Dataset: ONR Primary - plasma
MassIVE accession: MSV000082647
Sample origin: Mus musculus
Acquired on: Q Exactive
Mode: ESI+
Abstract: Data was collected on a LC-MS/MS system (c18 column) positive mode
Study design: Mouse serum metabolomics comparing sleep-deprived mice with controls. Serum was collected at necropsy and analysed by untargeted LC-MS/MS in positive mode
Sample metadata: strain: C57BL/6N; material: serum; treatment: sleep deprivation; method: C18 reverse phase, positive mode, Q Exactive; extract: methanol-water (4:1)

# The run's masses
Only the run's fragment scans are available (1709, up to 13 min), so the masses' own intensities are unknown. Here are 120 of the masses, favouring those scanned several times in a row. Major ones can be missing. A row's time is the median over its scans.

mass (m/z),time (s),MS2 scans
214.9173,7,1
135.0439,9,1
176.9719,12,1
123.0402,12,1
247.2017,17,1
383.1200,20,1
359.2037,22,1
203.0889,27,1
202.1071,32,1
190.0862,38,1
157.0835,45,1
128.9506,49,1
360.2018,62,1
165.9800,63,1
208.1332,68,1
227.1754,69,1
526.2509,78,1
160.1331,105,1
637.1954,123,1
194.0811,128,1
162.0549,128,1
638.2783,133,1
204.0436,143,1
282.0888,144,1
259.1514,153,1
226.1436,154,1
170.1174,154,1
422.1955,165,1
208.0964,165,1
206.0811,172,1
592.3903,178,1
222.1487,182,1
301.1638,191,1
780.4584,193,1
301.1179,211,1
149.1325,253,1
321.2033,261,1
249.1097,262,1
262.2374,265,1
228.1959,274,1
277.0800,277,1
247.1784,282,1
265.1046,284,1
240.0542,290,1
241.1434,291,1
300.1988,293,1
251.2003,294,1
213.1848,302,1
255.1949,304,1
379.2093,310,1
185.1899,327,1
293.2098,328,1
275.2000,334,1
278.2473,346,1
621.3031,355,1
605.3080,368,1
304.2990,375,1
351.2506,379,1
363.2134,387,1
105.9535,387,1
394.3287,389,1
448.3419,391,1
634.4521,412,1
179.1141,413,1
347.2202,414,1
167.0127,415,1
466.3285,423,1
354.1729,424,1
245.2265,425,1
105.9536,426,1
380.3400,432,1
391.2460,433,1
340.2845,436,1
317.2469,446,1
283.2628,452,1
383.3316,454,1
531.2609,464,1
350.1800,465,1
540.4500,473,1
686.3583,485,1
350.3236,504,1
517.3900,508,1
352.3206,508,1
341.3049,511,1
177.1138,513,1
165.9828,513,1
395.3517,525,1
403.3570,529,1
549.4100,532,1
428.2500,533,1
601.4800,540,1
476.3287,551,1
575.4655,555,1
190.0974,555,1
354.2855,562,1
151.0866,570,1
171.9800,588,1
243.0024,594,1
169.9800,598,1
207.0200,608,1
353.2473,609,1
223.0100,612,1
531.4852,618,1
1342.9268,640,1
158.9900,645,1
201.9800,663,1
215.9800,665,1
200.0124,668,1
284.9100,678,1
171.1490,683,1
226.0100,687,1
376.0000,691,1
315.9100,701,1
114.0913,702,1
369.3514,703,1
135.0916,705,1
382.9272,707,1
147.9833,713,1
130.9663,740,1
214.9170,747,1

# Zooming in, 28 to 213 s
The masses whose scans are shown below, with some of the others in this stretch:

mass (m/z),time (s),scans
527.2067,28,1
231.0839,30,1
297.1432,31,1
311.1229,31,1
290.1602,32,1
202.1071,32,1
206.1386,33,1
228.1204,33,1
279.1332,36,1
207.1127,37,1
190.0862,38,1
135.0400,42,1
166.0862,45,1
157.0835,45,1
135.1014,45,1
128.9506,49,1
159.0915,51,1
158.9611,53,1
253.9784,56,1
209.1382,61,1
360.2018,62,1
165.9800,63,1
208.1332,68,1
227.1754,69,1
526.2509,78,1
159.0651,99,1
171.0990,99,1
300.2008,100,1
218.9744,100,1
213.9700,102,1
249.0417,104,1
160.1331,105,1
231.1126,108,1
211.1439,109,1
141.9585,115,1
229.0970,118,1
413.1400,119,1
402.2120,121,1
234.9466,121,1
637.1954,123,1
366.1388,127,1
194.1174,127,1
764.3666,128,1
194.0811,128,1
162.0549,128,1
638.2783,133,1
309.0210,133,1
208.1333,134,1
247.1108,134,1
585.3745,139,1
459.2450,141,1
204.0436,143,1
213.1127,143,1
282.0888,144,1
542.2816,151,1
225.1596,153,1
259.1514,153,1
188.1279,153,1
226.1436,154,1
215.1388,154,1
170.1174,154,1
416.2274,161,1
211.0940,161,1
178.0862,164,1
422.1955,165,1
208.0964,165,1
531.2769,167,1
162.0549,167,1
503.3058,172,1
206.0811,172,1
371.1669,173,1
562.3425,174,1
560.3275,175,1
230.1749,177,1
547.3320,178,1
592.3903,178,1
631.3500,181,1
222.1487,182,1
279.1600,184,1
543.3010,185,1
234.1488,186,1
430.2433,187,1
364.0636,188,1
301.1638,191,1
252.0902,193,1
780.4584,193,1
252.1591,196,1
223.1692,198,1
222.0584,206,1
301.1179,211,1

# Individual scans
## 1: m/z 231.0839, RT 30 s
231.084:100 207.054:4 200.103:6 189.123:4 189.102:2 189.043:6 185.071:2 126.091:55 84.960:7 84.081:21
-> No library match. No confident formula. Low-mass fragments fit 126.091 C7H12NO+, 84.081 C5H10N+. Possible markers: 84.081 (lysine or pipecolate immonium).

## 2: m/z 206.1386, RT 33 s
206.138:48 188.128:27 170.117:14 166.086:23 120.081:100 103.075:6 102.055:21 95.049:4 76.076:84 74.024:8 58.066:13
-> Likely Dexpanthenol, CC(C)(CO)C(O)C(=O)NCCCO (C9H19NO4, [M+H]+).
Candidates for C9H19NO4 [M+H]+, with the chance of each: Dexpanthenol, CC(C)(CO)C(O)C(=O)NCCCO 0.73 | not listed 0.27
Assigned peaks: 58.066 C3H8N+ (C6H12O4 lost) | 74.024 C2H4NO2+ (C7H16O2 lost) | 76.076 C3H10NO+ (C6H10O3 lost) | 95.049 C6H7O+ | 102.055 C4H8NO2+ (C5H12O2 lost) | 103.075 C5H11O2+ (C4H9NO2 lost) | 120.081 C8H10N+ | 170.117 C9H16NO2+ (2 H2O lost) | 188.128 C9H18NO3+ (H2O lost) | 206.138 C9H20NO4+ (precursor)

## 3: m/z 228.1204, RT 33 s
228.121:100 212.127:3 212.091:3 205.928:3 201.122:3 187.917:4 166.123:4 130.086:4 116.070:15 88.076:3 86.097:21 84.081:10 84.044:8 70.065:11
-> Elutes with scan 2, and the two masses fit one molecule, C9H19NO4, as [M+H]+ there and [M+Na]+ here. [M+Na]+ of C9H19NO4; best candidate, uncertain: Dexpanthenol, CC(C)(CO)C(O)C(=O)NCCCO. This ion alone may not settle the call.
Assigned peaks: 70.065 C4H8N+ (C5H11NaO4 lost) | 84.044 C4H6NO+ | 84.081 C5H10N+ (C4H9NaO4 lost) | 86.097 C5H12N+ (C4H7NaO4 lost) | 88.076 C4H10NO+ (C5H9NaO3 lost) | 116.070 C5H10NO2+ (C4H9NaO2 lost) | 130.086 C6H12NO2+ (C3H7NaO2 lost) | 228.121 C9H19NNaO4+ (precursor)

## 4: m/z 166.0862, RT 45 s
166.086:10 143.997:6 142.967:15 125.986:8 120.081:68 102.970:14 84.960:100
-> Ion formula C9H12NO2+; adduct and structure open. Some main peaks are unassigned, so the spectrum may be mixed.

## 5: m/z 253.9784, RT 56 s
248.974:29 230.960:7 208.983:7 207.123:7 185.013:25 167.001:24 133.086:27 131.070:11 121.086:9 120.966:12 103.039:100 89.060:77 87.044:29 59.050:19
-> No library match. No confident formula.

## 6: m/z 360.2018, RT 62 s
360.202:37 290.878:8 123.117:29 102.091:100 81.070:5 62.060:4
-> Ion C17H30NO7+, likely [M+H]+ of C17H29NO7; structure open.
Candidates for C17H29NO7 [M+H]+, with the chance of each: CC1(C)CC(OC(=O)CC(CC(=O)O)C(=O)O)CC(C)(C)N1CCO (in silico) 0.13 | not listed 0.87
Assigned peaks: 62.060 C2H8NO+ | 81.070 C6H9+ | 102.091 C5H12NO+ | 123.117 C9H15+ | 360.202 C17H30NO7+ (precursor)

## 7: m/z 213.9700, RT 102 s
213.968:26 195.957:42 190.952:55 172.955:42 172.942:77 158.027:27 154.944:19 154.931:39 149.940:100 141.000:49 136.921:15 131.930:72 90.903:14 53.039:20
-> Reads as inorganic or metal-containing ion.

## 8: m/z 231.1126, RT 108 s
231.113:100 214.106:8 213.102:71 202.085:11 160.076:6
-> Ion C13H15N2O2+, likely [M+H]+ of C13H14N2O2; structure open.
Assigned peaks: 160.076 C10H10NO+ (C3H5NO lost) | 202.085 C12H12NO2+ (CH3N lost) | 213.102 C13H13N2O+ (H2O lost) | 231.113 C13H15N2O2+ (precursor)

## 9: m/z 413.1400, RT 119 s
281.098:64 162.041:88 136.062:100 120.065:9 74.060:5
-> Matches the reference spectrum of N6-Threonylcarbamoyladenosine. Formula C15H20N6O8, ion [M+H]+, structure CC(O)C(NC(=O)Nc1ncnc2c1ncn2C1OC(CO)C(O)C1O)C(=O)O. (Nucleosides, nucleotides, and analogues / Purine nucleosides).
Assigned peaks: 74.060 C3H8NO+ | 120.065 C4H10NO3+ | 136.062 C5H6N5+ protonated adenine | 162.041 C6H4N5O+

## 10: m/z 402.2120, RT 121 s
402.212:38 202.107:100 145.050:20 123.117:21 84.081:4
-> Ion C19H32NO8+, likely [M+H]+ of C19H31NO8; structure open. Likely class: Carboxylic acids and derivatives.
Candidates for C19H31NO8 [M+H]+, with the chance of each: CC1(C)CC(OC(=O)CCC(=O)O)CC(C)(C)N1CCOC(=O)CCC(=O)O (in silico) 0.22 | not listed 0.78
Assigned peaks: 84.081 C5H10N+ | 123.117 C9H15+ | 145.050 C6H9O4+ | 202.107 C9H16NO4+ | 402.212 C19H32NO8+ (precursor)

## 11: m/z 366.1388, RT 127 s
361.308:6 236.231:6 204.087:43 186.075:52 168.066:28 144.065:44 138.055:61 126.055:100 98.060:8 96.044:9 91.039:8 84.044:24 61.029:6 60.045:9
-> Ion formula C14H24NO10+; adduct and structure open. Likely class: Organooxygen compounds.
Assigned peaks: 60.045 C2H6NO+ | 61.029 C2H5O2+ | 84.044 C4H6NO+ | 91.039 C3H7O3+ | 96.044 C5H6NO+ | 98.060 C5H8NO+ | 126.055 C6H8NO2+ | 138.055 C7H8NO2+ | 144.065 C6H10NO3+ | 168.066 C8H10NO3+ (C6H14O7 lost) | 186.075 C8H12NO4+ (C6H12O6 lost) | 204.087 C8H14NO5+ (C6H10O5 lost)

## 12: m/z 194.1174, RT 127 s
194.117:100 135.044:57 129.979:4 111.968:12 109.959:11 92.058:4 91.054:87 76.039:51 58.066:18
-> Ion formula C11H16NO2+; adduct and structure open.
Assigned peaks: 58.066 C3H8N+ (C8H8O2 lost) | 76.039 C2H6NO2+ (C9H10 lost) | 91.054 C7H7+ (C4H9NO2 lost) | 135.044 C8H7O2+ (C3H9N lost) | 194.117 C11H16NO2+ (precursor)

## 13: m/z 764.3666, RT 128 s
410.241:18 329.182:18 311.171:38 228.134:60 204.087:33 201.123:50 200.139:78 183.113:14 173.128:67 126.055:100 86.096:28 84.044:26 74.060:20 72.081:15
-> Ion C31H54N7O15+, likely [M+H]+ of C31H53N7O15; structure open.
Assigned peaks: 72.081 C4H10N+ | 74.060 C3H8NO+ | 84.044 C4H6NO+ | 86.096 C5H12N+ | 126.055 C6H8NO2+ | 173.128 C8H17N2O2+ | 183.113 C9H15N2O2+ | 200.139 C9H18N3O2+ | 201.123 C9H17N2O3+ | 204.087 C8H14NO5+ | 228.134 C10H18N3O3+ | 329.182 C14H25N4O5+

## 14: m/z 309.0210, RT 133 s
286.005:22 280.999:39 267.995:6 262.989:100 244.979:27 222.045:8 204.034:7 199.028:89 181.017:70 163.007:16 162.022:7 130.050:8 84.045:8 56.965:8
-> Reads as calcium adduct ion (CaC11H13N2O4S+).

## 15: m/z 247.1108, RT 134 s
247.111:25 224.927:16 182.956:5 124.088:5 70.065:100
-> Tentatively Prolyl-Methionine, CSCCC(NC(=O)C1CCCN1)C(=O)O or a related isomer (C10H18N2O3S, [M+H]+). Likely class: Carboxylic acids and derivatives.
Assigned peaks: 70.065 C4H8N+ (C6H11NO3S lost) | 247.111 C10H19N2O3S+ (precursor)

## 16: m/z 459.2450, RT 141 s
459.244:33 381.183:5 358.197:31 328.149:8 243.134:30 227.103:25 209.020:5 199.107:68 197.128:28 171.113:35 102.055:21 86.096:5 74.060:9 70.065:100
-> Ion C20H35N4O8+, likely [M+H]+ of C20H34N4O8; structure open.
Candidates for C20H34N4O8 [M+H]+, with the chance of each: CC(C)CC(NC(=O)C(CCC(=O)O)NC(=O)C1CCCN1C(=O)C(N)C(C)O)C(=O)O (in silico) 0.13 | CCC(C)C(NC(=O)C(CCC(=O)O)NC(=O)C1CCCN1C(=O)C(N)C(C)O)C(=O)O (in silico) 0.04 | not listed 0.83
Assigned peaks: 70.065 C4H8N+ | 74.060 C3H8NO+ | 86.096 C5H12N+ | 102.055 C4H8NO2+ | 171.113 C8H15N2O2+ | 197.128 C10H17N2O2+ | 199.107 C9H15N2O3+ | 209.020 C8H5N2O5+ | 227.103 C10H15N2O4+ | 243.134 C11H19N2O4+ | 328.149 C14H22N3O6+ (C6H13NO2 lost) | 358.197 C16H28N3O6+ (C4H7NO2 lost) | 459.244 C20H35N4O8+ (precursor)

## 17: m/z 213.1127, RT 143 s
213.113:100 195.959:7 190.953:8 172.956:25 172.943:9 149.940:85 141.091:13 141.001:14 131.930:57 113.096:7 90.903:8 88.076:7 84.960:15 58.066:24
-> Reads as inorganic or metal-containing ion.

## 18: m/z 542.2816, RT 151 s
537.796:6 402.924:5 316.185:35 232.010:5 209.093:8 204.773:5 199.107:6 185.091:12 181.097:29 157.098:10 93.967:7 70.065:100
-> Ion C24H40N5O9+, likely [M+H]+ of C24H39N5O9; structure open. Likely class: Polypeptides.
Assigned peaks: 70.065 C4H8N+ | 157.098 C7H13N2O2+ | 181.097 C9H13N2O2+ | 185.091 C8H13N2O3+ | 199.107 C9H15N2O3+ | 209.093 C10H13N2O3+

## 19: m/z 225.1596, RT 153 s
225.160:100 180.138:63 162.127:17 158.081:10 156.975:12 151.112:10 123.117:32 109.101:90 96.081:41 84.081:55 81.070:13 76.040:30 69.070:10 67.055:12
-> Ion formula probably C12H21N2O2+.
Assigned peaks: 67.055 C5H7+ (C7H14N2O2 lost) | 69.070 C5H9+ (C7H12N2O2 lost) | 76.040 C2H6NO2+ (C10H15N lost) | 81.070 C6H9+ (C6H12N2O2 lost) | 84.081 C5H10N+ (C7H11NO2 lost) | 96.081 C6H10N+ (C6H11NO2 lost) | 109.101 C8H13+ (C4H8N2O2 lost) | 123.117 C9H15+ (C3H6N2O2 lost) | 151.112 C10H15O+ (C2H6N2O lost) | 162.127 C11H16N+ (CH5NO2 lost) | 180.138 C11H18NO+ (CH3NO lost) | 225.160 C12H21N2O2+ (precursor)

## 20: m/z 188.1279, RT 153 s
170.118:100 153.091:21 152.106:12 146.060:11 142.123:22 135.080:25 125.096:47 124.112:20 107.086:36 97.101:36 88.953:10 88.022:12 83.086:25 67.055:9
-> [M+H]+ of C9H17NO3; best candidate, uncertain: 9-amino-9-oxononanoic acid, NC(=O)CCCCCCCC(=O)O. Likely class: Fatty Acyls.
Candidates for C9H17NO3 [M+H]+, with the chance of each: 9-amino-9-oxononanoic acid, NC(=O)CCCCCCCC(=O)O 0.51 | 8-amino-7-oxononanoic acid, CC(N)C(=O)CCCCCC(=O)O 0.07 | 8-amino-2-methyl-8-oxooctanoic acid, CC(CCCCCC(N)=O)C(=O)O 0.05 | not listed 0.37
Assigned peaks: 67.055 C5H7+ (C4H11NO3 lost) | 83.086 C6H11+ (C3H7NO3 lost) | 97.101 C7H13+ (C2H5NO3 lost) | 107.086 C8H11+ | 124.112 C8H14N+ (CH2O2 + H2O lost) | 125.096 C8H13O+ (CH5NO2 lost) | 135.080 C9H11O+ (2 H2O + NH3 lost) | 142.123 C8H16NO+ (CH2O2 lost) | 152.106 C9H14NO+ (2 H2O lost) | 153.091 C9H13O2+ (H2O + NH3 lost) | 170.118 C9H16NO2+ (H2O lost)

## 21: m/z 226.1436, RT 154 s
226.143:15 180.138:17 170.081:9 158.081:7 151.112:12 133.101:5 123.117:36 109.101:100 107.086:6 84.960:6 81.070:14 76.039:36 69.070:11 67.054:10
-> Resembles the [M+H]+ spectrum of *N=CC(=O)O with * = one 8:1 acyl chain (m/z 198.1125); the precursor differs by +C2H4. Formula C12H19NO3, [M+H]+. The scaffold is a hypothesis.
Assigned peaks: 67.054 C5H7+ (C7H13NO3 lost) | 76.039 C2H6NO2+ (C10H14O lost) | 81.070 C6H9+ (C6H11NO3 lost) | 107.086 C8H11+ (C4H9NO3 lost) | 109.101 C8H13+ (C4H7NO3 lost) | 123.117 C9H15+ (C3H5NO3 lost) | 133.101 C10H13+ (C2H7NO3 lost) | 151.112 C10H15O+ (C2H5NO2 lost) | 180.138 C11H18NO+ (CH2O2 lost) | 226.143 C12H20NO3+ (precursor)

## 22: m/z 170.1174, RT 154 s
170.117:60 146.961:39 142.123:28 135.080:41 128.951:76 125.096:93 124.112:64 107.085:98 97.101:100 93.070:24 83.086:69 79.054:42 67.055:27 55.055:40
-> Appears at about the same time as scan 20, and together they fit one molecule, C9H17NO3, as [M+H]+ there and [M+H-H2O]+ here. That would make the ion C9H16NO2+.
Assigned peaks: 55.055 C4H7+ (C5H9NO2 lost) | 67.055 C5H7+ (C4H9NO2 lost) | 79.054 C6H7+ (C3H9NO2 lost) | 83.086 C6H11+ (C3H5NO2 lost) | 93.070 C7H9+ (C2H7NO2 lost) | 97.101 C7H13+ (C2H3NO2 lost) | 107.085 C8H11+ (CH5NO2 lost) | 124.112 C8H14N+ (CH2O2 lost) | 125.096 C8H13O+ (CH3NO lost) | 135.080 C9H11O+ (H2O + NH3 lost) | 142.123 C8H16NO+ (CO lost) | 170.117 C9H16NO2+ (precursor)

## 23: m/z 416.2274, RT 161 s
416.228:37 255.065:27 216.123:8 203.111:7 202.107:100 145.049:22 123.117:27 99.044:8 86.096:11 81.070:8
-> Ion C20H34NO8+, likely [M+H]+ of C20H33NO8; structure open.
Candidates for C20H33NO8 [M+H]+, with the chance of each: COC(=O)CCC(=O)OC1CC(C)(C)N(CCOC(=O)CCC(=O)O)C(C)(C)C1 (in silico) 0.21 | not listed 0.79
Assigned peaks: 81.070 C6H9+ | 86.096 C5H12N+ | 99.044 C5H7O2+ | 123.117 C9H15+ | 145.049 C6H9O4+ | 202.107 C9H16NO4+ | 216.123 C10H18NO4+ | 416.228 C20H34NO8+ (precursor)

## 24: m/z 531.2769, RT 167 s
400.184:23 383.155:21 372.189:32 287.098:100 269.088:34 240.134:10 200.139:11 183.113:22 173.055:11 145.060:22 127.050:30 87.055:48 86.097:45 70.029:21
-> Ion C22H39N6O9+, likely [M+H]+ of C22H38N6O9; structure open.
Assigned peaks: 70.029 C3H4NO+ | 86.097 C5H12N+ | 87.055 C3H7N2O+ | 127.050 C5H7N2O2+ | 145.060 C5H9N2O3+ | 173.055 C6H9N2O4+ | 183.113 C9H15N2O2+ | 200.139 C9H18N3O2+ | 240.134 C11H18N3O3+ | 269.088 C10H13N4O5+ | 287.098 C10H15N4O6+ | 372.189 C15H26N5O6+ (C7H13NO3 lost) | 383.155 C16H23N4O7+ (C6H16N2O2 lost)

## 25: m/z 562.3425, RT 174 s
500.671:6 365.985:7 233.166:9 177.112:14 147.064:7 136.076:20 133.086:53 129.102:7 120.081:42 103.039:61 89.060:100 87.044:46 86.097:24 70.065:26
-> Ion formula C24H52NO13+; adduct and structure open. Likely class: Carboxylic acids and derivatives. This scan alone may not settle the call.
Assigned peaks: 87.044 C4H7O2+ | 89.060 C4H9O2+ | 103.039 C4H7O3+ | 133.086 C6H13O3+ | 177.112 C8H17O4+

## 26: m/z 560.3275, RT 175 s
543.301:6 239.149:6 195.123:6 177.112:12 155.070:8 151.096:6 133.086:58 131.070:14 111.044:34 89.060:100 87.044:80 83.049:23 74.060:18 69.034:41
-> Ion C24H50NO13+, likely [M+NH4]+ of C24H46O13; structure open.
Assigned peaks: 69.034 C4H5O+ | 83.049 C5H7O+ | 87.044 C4H7O2+ | 89.060 C4H9O2+ | 111.044 C6H7O2+ | 131.070 C6H11O3+ | 133.086 C6H13O3+ | 151.096 C6H15O4+ | 155.070 C8H11O3+ | 177.112 C8H17O4+ | 195.123 C8H19O5+ | 239.149 C10H23O6+ | 543.301 C24H47O13+ (NH3 lost)

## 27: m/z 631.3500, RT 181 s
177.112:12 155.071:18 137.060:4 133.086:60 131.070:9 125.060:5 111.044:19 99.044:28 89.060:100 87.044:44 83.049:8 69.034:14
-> Ion formula C28H55O15+; adduct and structure open.
Assigned peaks: 69.034 C4H5O+ | 83.049 C5H7O+ | 87.044 C4H7O2+ | 89.060 C4H9O2+ | 99.044 C5H7O2+ | 111.044 C6H7O2+ | 125.060 C7H9O2+ | 131.070 C6H11O3+ | 133.086 C6H13O3+ | 137.060 C8H9O2+ | 155.071 C8H11O3+ | 177.112 C8H17O4+

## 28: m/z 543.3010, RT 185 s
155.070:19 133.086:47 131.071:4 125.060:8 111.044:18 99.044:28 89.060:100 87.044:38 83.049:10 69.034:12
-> Ion formula C24H47O13+; adduct and structure open.
Assigned peaks: 69.034 C4H5O+ | 83.049 C5H7O+ | 87.044 C4H7O2+ | 89.060 C4H9O2+ | 99.044 C5H7O2+ | 111.044 C6H7O2+ | 125.060 C7H9O2+ | 131.071 C6H11O3+ | 133.086 C6H13O3+ | 155.070 C8H11O3+

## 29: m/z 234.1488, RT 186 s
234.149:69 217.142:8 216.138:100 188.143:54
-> Ion formula C14H20NO2+; adduct and structure open.
Assigned peaks: 188.143 C13H18N+ (CH2O2 lost) | 216.138 C14H18NO+ (H2O lost) | 234.149 C14H20NO2+ (precursor)

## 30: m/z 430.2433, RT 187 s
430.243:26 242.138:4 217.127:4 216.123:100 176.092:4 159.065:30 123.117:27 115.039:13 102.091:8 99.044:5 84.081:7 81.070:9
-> Ion formula C21H36NO8+; adduct and structure open. Likely class: Carboxylic acids and derivatives.
Assigned peaks: 81.070 C6H9+ | 84.081 C5H10N+ | 99.044 C5H7O2+ | 102.091 C5H12NO+ | 115.039 C5H7O3+ | 123.117 C9H15+ | 159.065 C7H11O4+ | 176.092 C7H14NO4+ | 216.123 C10H18NO4+ | 242.138 C12H20NO4+ (C9H16O4 lost) | 430.243 C21H36NO8+ (precursor)

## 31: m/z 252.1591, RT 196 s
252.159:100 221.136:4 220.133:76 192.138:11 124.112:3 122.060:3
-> Ion C14H22NO3+, likely [M+H]+ of C14H21NO3; structure open.
Candidates for C14H21NO3 [M+H]+, with the chance of each: COC(=O)CCCCCCCc1ccc(O)cn1 (in silico) 0.10 | not listed 0.90
Assigned peaks: 122.060 C7H8NO+ (C7H14O2 lost) | 124.112 C8H14N+ (C6H8O3 lost) | 192.138 C12H18NO+ (C2H4O2 lost) | 220.133 C13H18NO2+ (CH4O lost) | 252.159 C14H22NO3+ (precursor)

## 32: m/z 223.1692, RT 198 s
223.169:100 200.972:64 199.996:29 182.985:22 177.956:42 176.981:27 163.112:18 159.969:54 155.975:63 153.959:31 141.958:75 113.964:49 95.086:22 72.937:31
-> Ion formula probably C14H23O2+. Some main peaks are unassigned, so the spectrum may be mixed.

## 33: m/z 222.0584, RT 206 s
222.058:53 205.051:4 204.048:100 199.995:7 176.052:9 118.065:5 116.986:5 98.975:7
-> Ion formula C11H12NO2S+; adduct and structure open.
Candidates for C11H11NO2S [M+H]+, with the chance of each: 4-(1,3-benzothiazol-2-yl)butanoic acid, O=C(O)CCCc1nc2ccccc2s1 0.25 | not listed 0.75
Assigned peaks: 118.065 C8H8N+ (C3H4O2S lost) | 176.052 C10H10NS+ (CH2O2 lost) | 204.048 C11H10NOS+ (H2O lost) | 222.058 C11H12NO2S+ (precursor)

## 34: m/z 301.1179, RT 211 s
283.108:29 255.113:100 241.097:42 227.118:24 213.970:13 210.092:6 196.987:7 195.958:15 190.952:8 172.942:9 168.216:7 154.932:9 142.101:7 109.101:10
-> Ion C16H17N2O4+, likely [M+H]+ of C16H16N2O4; structure open.
Candidates for C16H16N2O4 [M+H]+, with the chance of each: C=CC1=C(C)C(=CC2=C(C)C(=CCC(=O)O)C(=O)N2)NC1=O (in silico) 0.05 | C=CC1=C(C)C(=O)NC1=CC1=C(C)C(=CCC(=O)O)C(=O)N1 (in silico) 0.05 | not listed 0.90
Assigned peaks: 109.101 C8H13+ (C8H4N2O4 lost) | 210.092 C14H12NO+ (C2H5NO3 lost) | 227.118 C14H15N2O+ (C2H2O3 lost) | 241.097 C14H13N2O2+ (C2H4O2 lost) | 255.113 C15H15N2O2+ (CH2O2 lost) | 283.108 C16H15N2O3+ (H2O lost)

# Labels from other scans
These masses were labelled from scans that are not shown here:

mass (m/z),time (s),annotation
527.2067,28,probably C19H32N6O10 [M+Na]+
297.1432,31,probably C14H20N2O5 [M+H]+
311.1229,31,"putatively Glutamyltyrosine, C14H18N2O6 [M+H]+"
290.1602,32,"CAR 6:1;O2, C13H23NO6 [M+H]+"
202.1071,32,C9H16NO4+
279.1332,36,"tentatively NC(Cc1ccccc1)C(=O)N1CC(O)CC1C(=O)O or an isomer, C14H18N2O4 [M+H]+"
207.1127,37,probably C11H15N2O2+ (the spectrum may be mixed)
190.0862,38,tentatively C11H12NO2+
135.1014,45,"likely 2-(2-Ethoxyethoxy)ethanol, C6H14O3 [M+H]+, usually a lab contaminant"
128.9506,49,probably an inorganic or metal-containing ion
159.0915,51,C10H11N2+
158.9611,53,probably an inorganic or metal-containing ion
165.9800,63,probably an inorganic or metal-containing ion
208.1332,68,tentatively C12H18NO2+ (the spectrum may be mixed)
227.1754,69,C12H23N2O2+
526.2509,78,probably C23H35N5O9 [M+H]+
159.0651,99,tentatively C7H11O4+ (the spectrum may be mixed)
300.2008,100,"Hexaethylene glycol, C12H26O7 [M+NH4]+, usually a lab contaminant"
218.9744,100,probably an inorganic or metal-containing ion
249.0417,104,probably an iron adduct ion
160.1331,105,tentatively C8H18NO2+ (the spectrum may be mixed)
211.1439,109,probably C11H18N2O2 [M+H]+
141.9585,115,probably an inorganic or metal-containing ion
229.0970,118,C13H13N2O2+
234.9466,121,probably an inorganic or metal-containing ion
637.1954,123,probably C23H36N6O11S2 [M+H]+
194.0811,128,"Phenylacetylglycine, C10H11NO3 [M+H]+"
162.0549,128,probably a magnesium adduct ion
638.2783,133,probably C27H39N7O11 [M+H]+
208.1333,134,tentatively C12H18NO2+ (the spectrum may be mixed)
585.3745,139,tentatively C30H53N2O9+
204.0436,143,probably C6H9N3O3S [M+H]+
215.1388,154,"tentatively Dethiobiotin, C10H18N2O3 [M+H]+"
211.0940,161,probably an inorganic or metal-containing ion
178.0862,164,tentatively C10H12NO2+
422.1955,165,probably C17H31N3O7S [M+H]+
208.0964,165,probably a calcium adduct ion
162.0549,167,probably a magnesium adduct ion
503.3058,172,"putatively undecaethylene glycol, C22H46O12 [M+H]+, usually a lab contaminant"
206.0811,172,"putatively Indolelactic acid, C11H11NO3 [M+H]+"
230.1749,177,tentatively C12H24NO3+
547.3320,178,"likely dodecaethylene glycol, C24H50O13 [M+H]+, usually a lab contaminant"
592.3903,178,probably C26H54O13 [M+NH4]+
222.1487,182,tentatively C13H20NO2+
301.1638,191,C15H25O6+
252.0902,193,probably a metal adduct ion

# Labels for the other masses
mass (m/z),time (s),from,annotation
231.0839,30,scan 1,no label
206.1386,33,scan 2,"likely Dexpanthenol, C9H19NO4 [M+H]+"
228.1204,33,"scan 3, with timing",probably [M+Na]+ of the molecule that gives 206.1386 (likely Dexpanthenol)
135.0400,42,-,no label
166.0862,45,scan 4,probably C9H12NO2+ (the spectrum may be mixed)
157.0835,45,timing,"probably [M+Na]+ of the molecule that gives 135.1014 (likely 2-(2-Ethoxyethoxy)ethanol), usually a lab contaminant"
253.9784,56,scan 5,no label
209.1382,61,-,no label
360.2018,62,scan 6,probably C17H29NO7 [M+H]+
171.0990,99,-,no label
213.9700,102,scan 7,probably an inorganic or metal-containing ion
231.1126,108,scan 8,probably C13H14N2O2 [M+H]+
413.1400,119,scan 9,"putatively N6-Threonylcarbamoyladenosine, C15H20N6O8 [M+H]+"
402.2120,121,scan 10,probably C19H31NO8 [M+H]+
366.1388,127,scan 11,C14H24NO10+
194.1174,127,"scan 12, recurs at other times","C11H16NO2+ (perhaps background, or a peak's tail)"
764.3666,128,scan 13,probably C31H53N7O15 [M+H]+
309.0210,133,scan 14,probably a calcium adduct ion
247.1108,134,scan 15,"tentatively Prolyl-Methionine or an isomer, C10H18N2O3S [M+H]+"
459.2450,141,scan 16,probably C20H34N4O8 [M+H]+
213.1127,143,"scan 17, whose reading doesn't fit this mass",no label
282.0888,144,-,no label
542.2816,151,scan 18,probably C24H39N5O9 [M+H]+
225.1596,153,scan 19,tentatively C12H21N2O2+
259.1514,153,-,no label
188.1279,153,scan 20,"tentatively 9-amino-9-oxononanoic acid, C9H17NO3 [M+H]+"
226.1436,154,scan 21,probably C12H19NO3 [M+H]+
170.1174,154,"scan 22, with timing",probably [M+H-H2O]+ of the molecule that gives 188.1279 (tentatively 9-amino-9-oxononanoic acid)
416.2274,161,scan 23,probably C20H33NO8 [M+H]+
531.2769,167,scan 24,probably C22H38N6O9 [M+H]+
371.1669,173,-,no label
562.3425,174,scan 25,probably C24H52NO13+
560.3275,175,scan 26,probably C24H46O13 [M+NH4]+
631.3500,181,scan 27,C28H55O15+
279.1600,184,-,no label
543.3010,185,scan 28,C24H47O13+
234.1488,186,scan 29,C14H20NO2+
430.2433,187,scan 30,C21H36NO8+
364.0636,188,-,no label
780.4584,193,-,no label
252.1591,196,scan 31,probably C14H21NO3 [M+H]+
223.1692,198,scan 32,tentatively C14H23O2+ (the spectrum may be mixed)
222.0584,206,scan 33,C11H12NO2S+
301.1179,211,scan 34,probably C16H16N2O4 [M+H]+

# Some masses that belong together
- At 33 s, 2 masses probably come from one molecule, likely Dexpanthenol (C9H19NO4): 206.1386 [M+H]+ and 228.1204 [M+Na]+.
- At 45 s, 2 masses probably come from one molecule, likely 2-(2-Ethoxyethoxy)ethanol (C6H14O3), usually a lab contaminant: 135.1014 [M+H]+ and 157.0835 [M+Na]+.
- At 153 s, 2 masses probably come from one molecule, tentatively 9-amino-9-oxononanoic acid (C9H17NO3): 188.1279 [M+H]+ and 170.1174 [M+H-H2O]+.